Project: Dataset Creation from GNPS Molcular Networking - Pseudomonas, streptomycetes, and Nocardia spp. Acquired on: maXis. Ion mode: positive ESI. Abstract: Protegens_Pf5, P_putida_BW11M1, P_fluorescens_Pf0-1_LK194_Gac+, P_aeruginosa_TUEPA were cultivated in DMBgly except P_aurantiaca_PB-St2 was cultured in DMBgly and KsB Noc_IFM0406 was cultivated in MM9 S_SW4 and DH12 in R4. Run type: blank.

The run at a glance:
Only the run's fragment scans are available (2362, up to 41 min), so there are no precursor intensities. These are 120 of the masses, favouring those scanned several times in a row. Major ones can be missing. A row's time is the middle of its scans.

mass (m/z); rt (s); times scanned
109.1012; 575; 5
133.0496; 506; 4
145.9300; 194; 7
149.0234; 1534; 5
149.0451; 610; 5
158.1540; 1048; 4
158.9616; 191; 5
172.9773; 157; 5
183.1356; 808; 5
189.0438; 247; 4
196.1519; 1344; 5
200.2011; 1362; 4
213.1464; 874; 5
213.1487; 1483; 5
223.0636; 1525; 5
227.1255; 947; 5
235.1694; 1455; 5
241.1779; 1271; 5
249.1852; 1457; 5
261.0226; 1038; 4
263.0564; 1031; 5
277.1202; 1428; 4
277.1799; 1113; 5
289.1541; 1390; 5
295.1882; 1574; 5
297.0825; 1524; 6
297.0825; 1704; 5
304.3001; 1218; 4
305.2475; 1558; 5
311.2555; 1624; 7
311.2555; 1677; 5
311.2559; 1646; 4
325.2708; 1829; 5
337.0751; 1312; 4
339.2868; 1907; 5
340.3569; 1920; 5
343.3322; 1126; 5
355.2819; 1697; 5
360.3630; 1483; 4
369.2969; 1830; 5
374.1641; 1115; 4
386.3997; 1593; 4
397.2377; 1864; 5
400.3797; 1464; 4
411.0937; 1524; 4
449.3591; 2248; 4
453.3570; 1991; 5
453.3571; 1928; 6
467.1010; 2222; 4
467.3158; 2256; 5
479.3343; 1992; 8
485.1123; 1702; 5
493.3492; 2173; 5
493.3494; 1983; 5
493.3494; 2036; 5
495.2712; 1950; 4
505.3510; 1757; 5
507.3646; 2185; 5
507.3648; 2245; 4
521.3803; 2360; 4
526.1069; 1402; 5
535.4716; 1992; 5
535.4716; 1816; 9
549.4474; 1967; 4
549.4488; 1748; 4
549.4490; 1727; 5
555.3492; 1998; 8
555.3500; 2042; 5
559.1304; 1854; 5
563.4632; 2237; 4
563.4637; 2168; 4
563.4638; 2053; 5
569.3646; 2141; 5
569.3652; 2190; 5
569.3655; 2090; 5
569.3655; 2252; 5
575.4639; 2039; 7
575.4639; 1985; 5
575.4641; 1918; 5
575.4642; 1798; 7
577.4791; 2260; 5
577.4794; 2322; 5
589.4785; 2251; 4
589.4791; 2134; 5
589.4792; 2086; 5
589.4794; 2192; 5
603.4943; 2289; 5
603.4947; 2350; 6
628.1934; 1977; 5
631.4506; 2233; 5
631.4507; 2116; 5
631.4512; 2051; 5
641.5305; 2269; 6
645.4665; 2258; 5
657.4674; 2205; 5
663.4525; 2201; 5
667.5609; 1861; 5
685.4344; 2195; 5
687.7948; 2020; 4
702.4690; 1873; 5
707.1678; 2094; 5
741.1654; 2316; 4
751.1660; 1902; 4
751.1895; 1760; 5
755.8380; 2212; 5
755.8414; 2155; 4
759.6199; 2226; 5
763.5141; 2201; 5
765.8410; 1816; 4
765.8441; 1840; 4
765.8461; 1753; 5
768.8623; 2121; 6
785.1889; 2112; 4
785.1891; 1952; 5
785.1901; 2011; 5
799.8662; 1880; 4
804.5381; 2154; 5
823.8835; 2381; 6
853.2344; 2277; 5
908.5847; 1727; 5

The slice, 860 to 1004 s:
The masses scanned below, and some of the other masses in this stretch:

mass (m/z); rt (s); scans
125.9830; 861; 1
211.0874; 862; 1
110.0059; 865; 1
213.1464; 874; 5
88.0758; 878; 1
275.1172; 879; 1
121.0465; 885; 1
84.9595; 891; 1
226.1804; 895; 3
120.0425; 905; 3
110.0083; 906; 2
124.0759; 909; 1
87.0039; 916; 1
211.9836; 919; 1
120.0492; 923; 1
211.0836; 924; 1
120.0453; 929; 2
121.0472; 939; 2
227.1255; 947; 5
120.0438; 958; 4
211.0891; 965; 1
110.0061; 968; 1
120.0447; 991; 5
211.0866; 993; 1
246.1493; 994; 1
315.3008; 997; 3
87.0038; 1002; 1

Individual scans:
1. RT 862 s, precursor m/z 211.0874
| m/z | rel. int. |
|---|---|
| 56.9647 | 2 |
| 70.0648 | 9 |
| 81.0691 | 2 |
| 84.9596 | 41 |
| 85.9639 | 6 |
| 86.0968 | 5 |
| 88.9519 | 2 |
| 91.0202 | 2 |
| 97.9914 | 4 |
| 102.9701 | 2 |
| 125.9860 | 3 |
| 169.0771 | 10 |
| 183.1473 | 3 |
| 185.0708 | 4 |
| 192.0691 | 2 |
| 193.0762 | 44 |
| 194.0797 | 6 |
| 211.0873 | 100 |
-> Probably not a sample metabolite as such: calcium adduct ion, CaC7H18NO2Na+.

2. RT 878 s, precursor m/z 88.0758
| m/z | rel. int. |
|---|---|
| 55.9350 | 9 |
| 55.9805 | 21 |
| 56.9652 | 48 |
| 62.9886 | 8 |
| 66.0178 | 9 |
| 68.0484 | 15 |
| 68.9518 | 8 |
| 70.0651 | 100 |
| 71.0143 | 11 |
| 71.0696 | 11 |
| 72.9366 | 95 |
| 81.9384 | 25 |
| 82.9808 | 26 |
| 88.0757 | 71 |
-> C4H10NO+; most likely C4H9NO as [M+H]+. No structure assigned. Much of the strong signal is not assigned to this ion.

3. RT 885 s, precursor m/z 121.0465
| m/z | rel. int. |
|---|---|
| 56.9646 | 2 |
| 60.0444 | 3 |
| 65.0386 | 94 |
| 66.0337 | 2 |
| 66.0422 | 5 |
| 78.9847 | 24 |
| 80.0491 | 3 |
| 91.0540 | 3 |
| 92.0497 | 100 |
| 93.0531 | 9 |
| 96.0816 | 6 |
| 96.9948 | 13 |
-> Ion formula probably C7H6NO+. What was isolated is the M+1 isotope of that ion.

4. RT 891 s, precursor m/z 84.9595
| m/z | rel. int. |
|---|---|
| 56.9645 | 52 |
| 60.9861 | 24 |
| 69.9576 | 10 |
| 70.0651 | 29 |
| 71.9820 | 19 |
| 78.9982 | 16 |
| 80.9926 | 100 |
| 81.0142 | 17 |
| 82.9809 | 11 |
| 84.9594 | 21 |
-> Reads as inorganic or metal-containing ion.

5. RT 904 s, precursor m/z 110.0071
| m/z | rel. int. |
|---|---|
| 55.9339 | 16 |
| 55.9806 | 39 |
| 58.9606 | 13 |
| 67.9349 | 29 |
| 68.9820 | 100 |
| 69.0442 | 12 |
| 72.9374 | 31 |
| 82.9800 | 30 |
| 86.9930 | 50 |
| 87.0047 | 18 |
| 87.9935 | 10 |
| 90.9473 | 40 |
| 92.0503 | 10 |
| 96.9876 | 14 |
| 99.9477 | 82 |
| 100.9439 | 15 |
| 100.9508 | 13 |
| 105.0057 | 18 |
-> Reads as inorganic or metal-containing ion.

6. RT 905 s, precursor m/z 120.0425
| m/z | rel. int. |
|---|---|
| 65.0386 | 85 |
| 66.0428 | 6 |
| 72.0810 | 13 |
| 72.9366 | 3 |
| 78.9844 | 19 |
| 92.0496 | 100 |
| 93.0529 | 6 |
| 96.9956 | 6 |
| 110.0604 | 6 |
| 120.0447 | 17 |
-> The ion is C7H6NO+.
Assigned peaks: 65.0386 = C5H5+ (C2HNO lost) | 92.0496 = C6H6N+ (CO lost) | 120.0447 = precursor

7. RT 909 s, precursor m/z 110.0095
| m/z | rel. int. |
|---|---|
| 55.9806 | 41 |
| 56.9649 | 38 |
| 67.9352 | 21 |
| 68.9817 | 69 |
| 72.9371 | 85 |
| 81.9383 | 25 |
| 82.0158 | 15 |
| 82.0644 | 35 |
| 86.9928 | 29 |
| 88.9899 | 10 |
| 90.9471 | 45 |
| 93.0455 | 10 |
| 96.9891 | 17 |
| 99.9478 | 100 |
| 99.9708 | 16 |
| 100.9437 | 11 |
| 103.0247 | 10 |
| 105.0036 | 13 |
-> Reads as inorganic or metal-containing ion.

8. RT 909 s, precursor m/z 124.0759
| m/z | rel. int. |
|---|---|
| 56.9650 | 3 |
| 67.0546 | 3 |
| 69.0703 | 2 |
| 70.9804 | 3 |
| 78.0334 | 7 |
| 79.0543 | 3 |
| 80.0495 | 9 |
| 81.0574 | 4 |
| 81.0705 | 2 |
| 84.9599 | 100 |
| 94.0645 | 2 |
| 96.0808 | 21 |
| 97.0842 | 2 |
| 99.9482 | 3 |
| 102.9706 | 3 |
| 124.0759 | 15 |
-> The ion is C7H10NO+. Much of the strong signal is not assigned to this ion.

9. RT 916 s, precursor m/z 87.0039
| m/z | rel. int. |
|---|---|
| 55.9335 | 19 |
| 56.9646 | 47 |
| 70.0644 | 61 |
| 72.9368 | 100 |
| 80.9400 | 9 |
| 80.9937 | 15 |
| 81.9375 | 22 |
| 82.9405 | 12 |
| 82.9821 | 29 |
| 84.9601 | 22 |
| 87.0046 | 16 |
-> Reads as inorganic or metal-containing ion.

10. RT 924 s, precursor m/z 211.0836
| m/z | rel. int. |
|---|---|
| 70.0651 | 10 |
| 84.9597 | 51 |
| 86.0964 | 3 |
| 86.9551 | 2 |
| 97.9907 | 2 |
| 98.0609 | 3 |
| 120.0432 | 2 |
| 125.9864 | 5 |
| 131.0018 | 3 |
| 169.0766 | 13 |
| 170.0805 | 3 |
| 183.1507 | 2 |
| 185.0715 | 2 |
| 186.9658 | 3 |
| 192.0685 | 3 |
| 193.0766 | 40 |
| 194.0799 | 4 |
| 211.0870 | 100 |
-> Probably not a sample metabolite as such: calcium adduct ion, CaC7H18NO2Na+.

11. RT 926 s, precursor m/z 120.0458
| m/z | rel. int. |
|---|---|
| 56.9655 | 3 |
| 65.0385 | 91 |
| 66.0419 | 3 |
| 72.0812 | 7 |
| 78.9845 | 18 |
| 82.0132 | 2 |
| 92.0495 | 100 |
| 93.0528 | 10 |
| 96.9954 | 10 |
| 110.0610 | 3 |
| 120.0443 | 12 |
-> The ion is C7H6NO+.
Assigned peaks: 65.0385 = C5H5+ (C2HNO lost) | 92.0495 = C6H6N+ (CO lost) | 120.0443 = precursor

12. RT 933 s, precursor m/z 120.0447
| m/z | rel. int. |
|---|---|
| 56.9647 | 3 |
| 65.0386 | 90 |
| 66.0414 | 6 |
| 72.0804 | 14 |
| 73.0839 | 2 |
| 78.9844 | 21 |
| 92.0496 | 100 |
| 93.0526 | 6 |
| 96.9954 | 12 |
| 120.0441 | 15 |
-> The ion is C7H6NO+.
Assigned peaks: 65.0386 = C5H5+ (C2HNO lost) | 92.0496 = C6H6N+ (CO lost) | 120.0441 = precursor

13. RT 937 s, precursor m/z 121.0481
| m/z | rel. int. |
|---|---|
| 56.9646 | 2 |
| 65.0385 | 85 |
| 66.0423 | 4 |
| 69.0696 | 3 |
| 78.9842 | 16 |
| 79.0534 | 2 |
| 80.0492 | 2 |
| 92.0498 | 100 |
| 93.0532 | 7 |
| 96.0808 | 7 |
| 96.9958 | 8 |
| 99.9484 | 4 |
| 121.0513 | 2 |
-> Likely 2-Aminobenzoic acid, Nc1ccccc1C(=O)O (C7H7NO2, [M+H-H2O]+). What was isolated is the M+1 isotope of that ion.

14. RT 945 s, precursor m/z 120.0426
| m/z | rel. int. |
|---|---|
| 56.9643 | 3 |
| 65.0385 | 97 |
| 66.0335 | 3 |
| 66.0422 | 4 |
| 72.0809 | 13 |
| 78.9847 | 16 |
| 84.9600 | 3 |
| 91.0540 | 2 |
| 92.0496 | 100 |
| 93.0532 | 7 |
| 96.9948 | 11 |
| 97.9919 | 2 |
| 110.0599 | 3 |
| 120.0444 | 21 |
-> The ion is C7H6NO+.
Assigned peaks: 65.0385 = C5H5+ (C2HNO lost) | 92.0496 = C6H6N+ (CO lost) | 120.0444 = precursor

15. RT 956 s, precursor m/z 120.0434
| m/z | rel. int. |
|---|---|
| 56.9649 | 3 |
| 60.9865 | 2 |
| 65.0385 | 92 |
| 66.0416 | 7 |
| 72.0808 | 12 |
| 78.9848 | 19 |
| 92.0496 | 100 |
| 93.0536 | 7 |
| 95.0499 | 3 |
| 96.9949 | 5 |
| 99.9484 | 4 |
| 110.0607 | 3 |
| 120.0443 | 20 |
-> The ion is C7H6NO+.
Assigned peaks: 65.0385 = C5H5+ (C2HNO lost) | 92.0496 = C6H6N+ (CO lost) | 120.0443 = precursor

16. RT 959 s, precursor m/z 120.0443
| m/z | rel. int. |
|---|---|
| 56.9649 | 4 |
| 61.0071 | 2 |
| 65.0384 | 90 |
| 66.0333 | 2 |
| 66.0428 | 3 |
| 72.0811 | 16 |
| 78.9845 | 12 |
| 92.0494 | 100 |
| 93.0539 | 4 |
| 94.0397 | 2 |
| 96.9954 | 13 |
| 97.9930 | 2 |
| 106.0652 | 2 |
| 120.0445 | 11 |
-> The ion is C7H6NO+.
Assigned peaks: 65.0384 = C5H5+ (C2HNO lost) | 92.0494 = C6H6N+ (CO lost) | 120.0445 = precursor

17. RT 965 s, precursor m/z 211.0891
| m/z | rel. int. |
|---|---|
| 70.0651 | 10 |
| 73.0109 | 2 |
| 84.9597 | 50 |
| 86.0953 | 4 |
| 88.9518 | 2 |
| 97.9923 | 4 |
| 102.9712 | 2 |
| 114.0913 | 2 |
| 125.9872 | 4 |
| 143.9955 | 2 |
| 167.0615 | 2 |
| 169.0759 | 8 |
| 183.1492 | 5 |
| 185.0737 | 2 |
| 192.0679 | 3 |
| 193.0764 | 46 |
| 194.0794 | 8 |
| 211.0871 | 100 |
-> C13H11N2O+; most likely C13H10N2O as [M+H]+. No structure assigned.

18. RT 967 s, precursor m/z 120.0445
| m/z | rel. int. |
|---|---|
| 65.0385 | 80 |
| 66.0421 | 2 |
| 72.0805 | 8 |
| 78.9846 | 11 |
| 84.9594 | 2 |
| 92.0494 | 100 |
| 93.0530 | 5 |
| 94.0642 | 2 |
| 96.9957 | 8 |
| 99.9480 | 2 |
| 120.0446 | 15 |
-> The ion is C7H6NO+.
Assigned peaks: 65.0385 = C5H5+ (C2HNO lost) | 92.0494 = C6H6N+ (CO lost) | 120.0446 = precursor

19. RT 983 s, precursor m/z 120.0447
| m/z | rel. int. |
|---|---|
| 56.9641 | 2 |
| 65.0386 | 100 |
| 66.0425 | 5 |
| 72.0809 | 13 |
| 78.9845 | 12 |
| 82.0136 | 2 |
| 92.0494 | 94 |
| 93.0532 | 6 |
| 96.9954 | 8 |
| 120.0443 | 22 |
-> The ion is C7H6NO+.
Assigned peaks: 65.0386 = C5H5+ (C2HNO lost) | 92.0494 = C6H6N+ (CO lost) | 120.0443 = precursor

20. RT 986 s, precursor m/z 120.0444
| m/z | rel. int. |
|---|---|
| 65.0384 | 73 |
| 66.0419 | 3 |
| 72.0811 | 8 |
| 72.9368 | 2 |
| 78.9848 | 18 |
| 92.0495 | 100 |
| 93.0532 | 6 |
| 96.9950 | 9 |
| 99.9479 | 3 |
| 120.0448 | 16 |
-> The ion is C7H6NO+.
Assigned peaks: 65.0384 = C5H5+ (C2HNO lost) | 92.0495 = C6H6N+ (CO lost) | 120.0448 = precursor

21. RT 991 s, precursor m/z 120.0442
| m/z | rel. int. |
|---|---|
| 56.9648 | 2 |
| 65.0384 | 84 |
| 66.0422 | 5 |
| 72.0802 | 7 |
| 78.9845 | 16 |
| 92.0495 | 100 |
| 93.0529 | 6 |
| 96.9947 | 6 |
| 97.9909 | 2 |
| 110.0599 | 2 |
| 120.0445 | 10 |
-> The ion is C7H6NO+.
Assigned peaks: 65.0384 = C5H5+ (C2HNO lost) | 92.0495 = C6H6N+ (CO lost) | 120.0445 = precursor

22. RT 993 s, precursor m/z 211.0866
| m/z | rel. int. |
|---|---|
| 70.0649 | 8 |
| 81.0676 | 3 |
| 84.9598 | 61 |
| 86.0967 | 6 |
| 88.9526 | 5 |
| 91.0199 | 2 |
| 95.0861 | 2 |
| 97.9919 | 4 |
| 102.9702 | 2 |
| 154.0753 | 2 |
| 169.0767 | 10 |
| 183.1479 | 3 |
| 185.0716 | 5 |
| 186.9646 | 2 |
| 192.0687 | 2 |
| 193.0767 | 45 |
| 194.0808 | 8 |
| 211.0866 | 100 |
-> Probably not a sample metabolite as such: calcium adduct ion, CaC7H18NO2Na+.

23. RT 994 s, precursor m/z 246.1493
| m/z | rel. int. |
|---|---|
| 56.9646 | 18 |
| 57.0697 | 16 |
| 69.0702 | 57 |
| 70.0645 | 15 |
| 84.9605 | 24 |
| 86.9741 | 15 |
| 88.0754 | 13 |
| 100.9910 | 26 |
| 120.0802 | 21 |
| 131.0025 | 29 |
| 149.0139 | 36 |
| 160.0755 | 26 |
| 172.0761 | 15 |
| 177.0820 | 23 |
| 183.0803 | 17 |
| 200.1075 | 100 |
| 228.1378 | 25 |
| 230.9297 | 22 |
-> Ion formula probably C15H20NO2+.
Possible structures for C15H19NO2 [M+H]+ (probability): 3-isopropyl-7a-phenyl bicyclic lactam, CC(C)C1COC2(c3ccccc3)CCC(=O)N12 (14%) | other (86%)
Assigned peaks: 57.0697 = C4H9+ (C11H11NO2 lost) | 69.0702 = C5H9+ (C10H11NO2 lost) | 70.0645 = C4H8N+ (C11H12O2 lost) | 88.0754 = C4H10NO+ (C11H10O lost) | 120.0802 = C8H10N+ (C7H10O2 lost) | 160.0755 = C10H10NO+ (C5H10O lost) | 172.0761 = C11H10NO+ (C4H10O lost) | 183.0803 = C13H11O+ | 200.1075 = C13H14NO+ (C2H6O lost) | 228.1378 = C15H18NO+ (H2O lost)

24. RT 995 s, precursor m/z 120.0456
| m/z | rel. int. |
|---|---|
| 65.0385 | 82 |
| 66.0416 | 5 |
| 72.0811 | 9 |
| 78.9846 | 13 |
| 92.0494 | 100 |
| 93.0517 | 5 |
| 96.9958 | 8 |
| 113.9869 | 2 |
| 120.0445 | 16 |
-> The ion is C7H6NO+.
Assigned peaks: 65.0385 = C5H5+ (C2HNO lost) | 92.0494 = C6H6N+ (CO lost) | 120.0445 = precursor

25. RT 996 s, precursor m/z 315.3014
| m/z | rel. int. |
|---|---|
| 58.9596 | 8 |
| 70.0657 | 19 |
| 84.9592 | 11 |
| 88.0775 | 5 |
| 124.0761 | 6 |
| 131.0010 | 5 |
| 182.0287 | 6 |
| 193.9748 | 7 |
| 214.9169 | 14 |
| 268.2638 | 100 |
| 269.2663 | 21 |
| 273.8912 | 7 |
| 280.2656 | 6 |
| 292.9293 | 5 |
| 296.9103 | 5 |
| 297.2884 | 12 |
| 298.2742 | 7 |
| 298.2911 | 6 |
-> The ion is C18H39N2O2+.
Assigned peaks: 70.0657 = C4H8N+ | 88.0775 = C4H10NO+ | 124.0761 = C7H10NO+ | 268.2638 = C17H34NO+ (CH5NO lost) | 280.2656 = C18H34NO+ (H2O + NH3 lost) | 297.2884 = C18H37N2O+ (H2O lost) | 298.2742 = C18H36NO2+ (NH3 lost)

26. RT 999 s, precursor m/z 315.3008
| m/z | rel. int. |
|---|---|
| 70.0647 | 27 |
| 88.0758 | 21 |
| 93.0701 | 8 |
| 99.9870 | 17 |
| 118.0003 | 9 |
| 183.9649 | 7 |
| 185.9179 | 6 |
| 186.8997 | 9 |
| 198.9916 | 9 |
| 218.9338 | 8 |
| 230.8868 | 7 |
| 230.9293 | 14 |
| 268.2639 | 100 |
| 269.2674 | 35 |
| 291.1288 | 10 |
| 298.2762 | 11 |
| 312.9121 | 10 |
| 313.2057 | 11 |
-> The ion is C18H39N2O2+. A better scan would help confirm this.
Assigned peaks: 70.0647 = C4H8N+ | 88.0758 = C4H10NO+ | 93.0701 = C7H9+ | 268.2639 = C17H34NO+ (CH5NO lost) | 298.2762 = C18H36NO2+ (NH3 lost)

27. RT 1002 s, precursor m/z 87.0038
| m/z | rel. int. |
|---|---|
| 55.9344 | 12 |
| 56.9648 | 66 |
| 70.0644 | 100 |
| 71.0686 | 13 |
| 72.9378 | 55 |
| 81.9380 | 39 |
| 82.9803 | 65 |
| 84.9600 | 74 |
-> Reads as inorganic or metal-containing ion.

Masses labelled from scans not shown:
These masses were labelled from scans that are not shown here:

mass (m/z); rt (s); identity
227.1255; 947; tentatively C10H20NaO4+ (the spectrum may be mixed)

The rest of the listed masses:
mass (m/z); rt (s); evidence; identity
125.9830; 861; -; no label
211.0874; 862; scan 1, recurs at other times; probably a calcium adduct ion (perhaps background, or a peak's tail)
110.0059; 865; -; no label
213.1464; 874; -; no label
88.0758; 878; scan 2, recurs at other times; probably C4H9NO [M+H]+ (the spectrum may be mixed) (perhaps background, or a peak's tail)
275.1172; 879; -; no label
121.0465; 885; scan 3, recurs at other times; perhaps an isotope peak of C7H6NO+ (perhaps background, or a peak's tail)
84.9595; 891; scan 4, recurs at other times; probably an inorganic or metal-containing ion (perhaps background, or a peak's tail)
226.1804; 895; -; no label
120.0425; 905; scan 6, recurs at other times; C7H6NO+ (perhaps background, or a peak's tail)
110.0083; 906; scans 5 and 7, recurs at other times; probably an inorganic or metal-containing ion (perhaps background, or a peak's tail)
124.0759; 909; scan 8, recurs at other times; probably C7H10NO+ (the spectrum may be mixed) (perhaps background, or a peak's tail)
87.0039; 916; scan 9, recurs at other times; probably an inorganic or metal-containing ion (perhaps background, or a peak's tail)
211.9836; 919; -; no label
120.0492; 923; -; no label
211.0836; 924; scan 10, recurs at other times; probably a calcium adduct ion (perhaps background, or a peak's tail)
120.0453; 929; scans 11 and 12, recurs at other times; C7H6NO+ (perhaps background, or a peak's tail)
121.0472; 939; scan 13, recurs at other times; perhaps an isotope peak of C7H6NO+ (perhaps background, or a peak's tail)
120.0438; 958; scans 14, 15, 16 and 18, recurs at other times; C7H6NO+ (perhaps background, or a peak's tail)
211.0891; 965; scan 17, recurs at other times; probably C13H10N2O [M+H]+ (perhaps background, or a peak's tail)
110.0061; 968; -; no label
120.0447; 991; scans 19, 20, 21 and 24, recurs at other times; C7H6NO+ (perhaps background, or a peak's tail)
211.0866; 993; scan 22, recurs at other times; probably a calcium adduct ion (perhaps background, or a peak's tail)
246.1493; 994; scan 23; tentatively C15H20NO2+
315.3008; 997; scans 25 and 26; C18H39N2O2+
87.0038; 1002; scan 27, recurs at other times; probably an inorganic or metal-containing ion (perhaps background, or a peak's tail)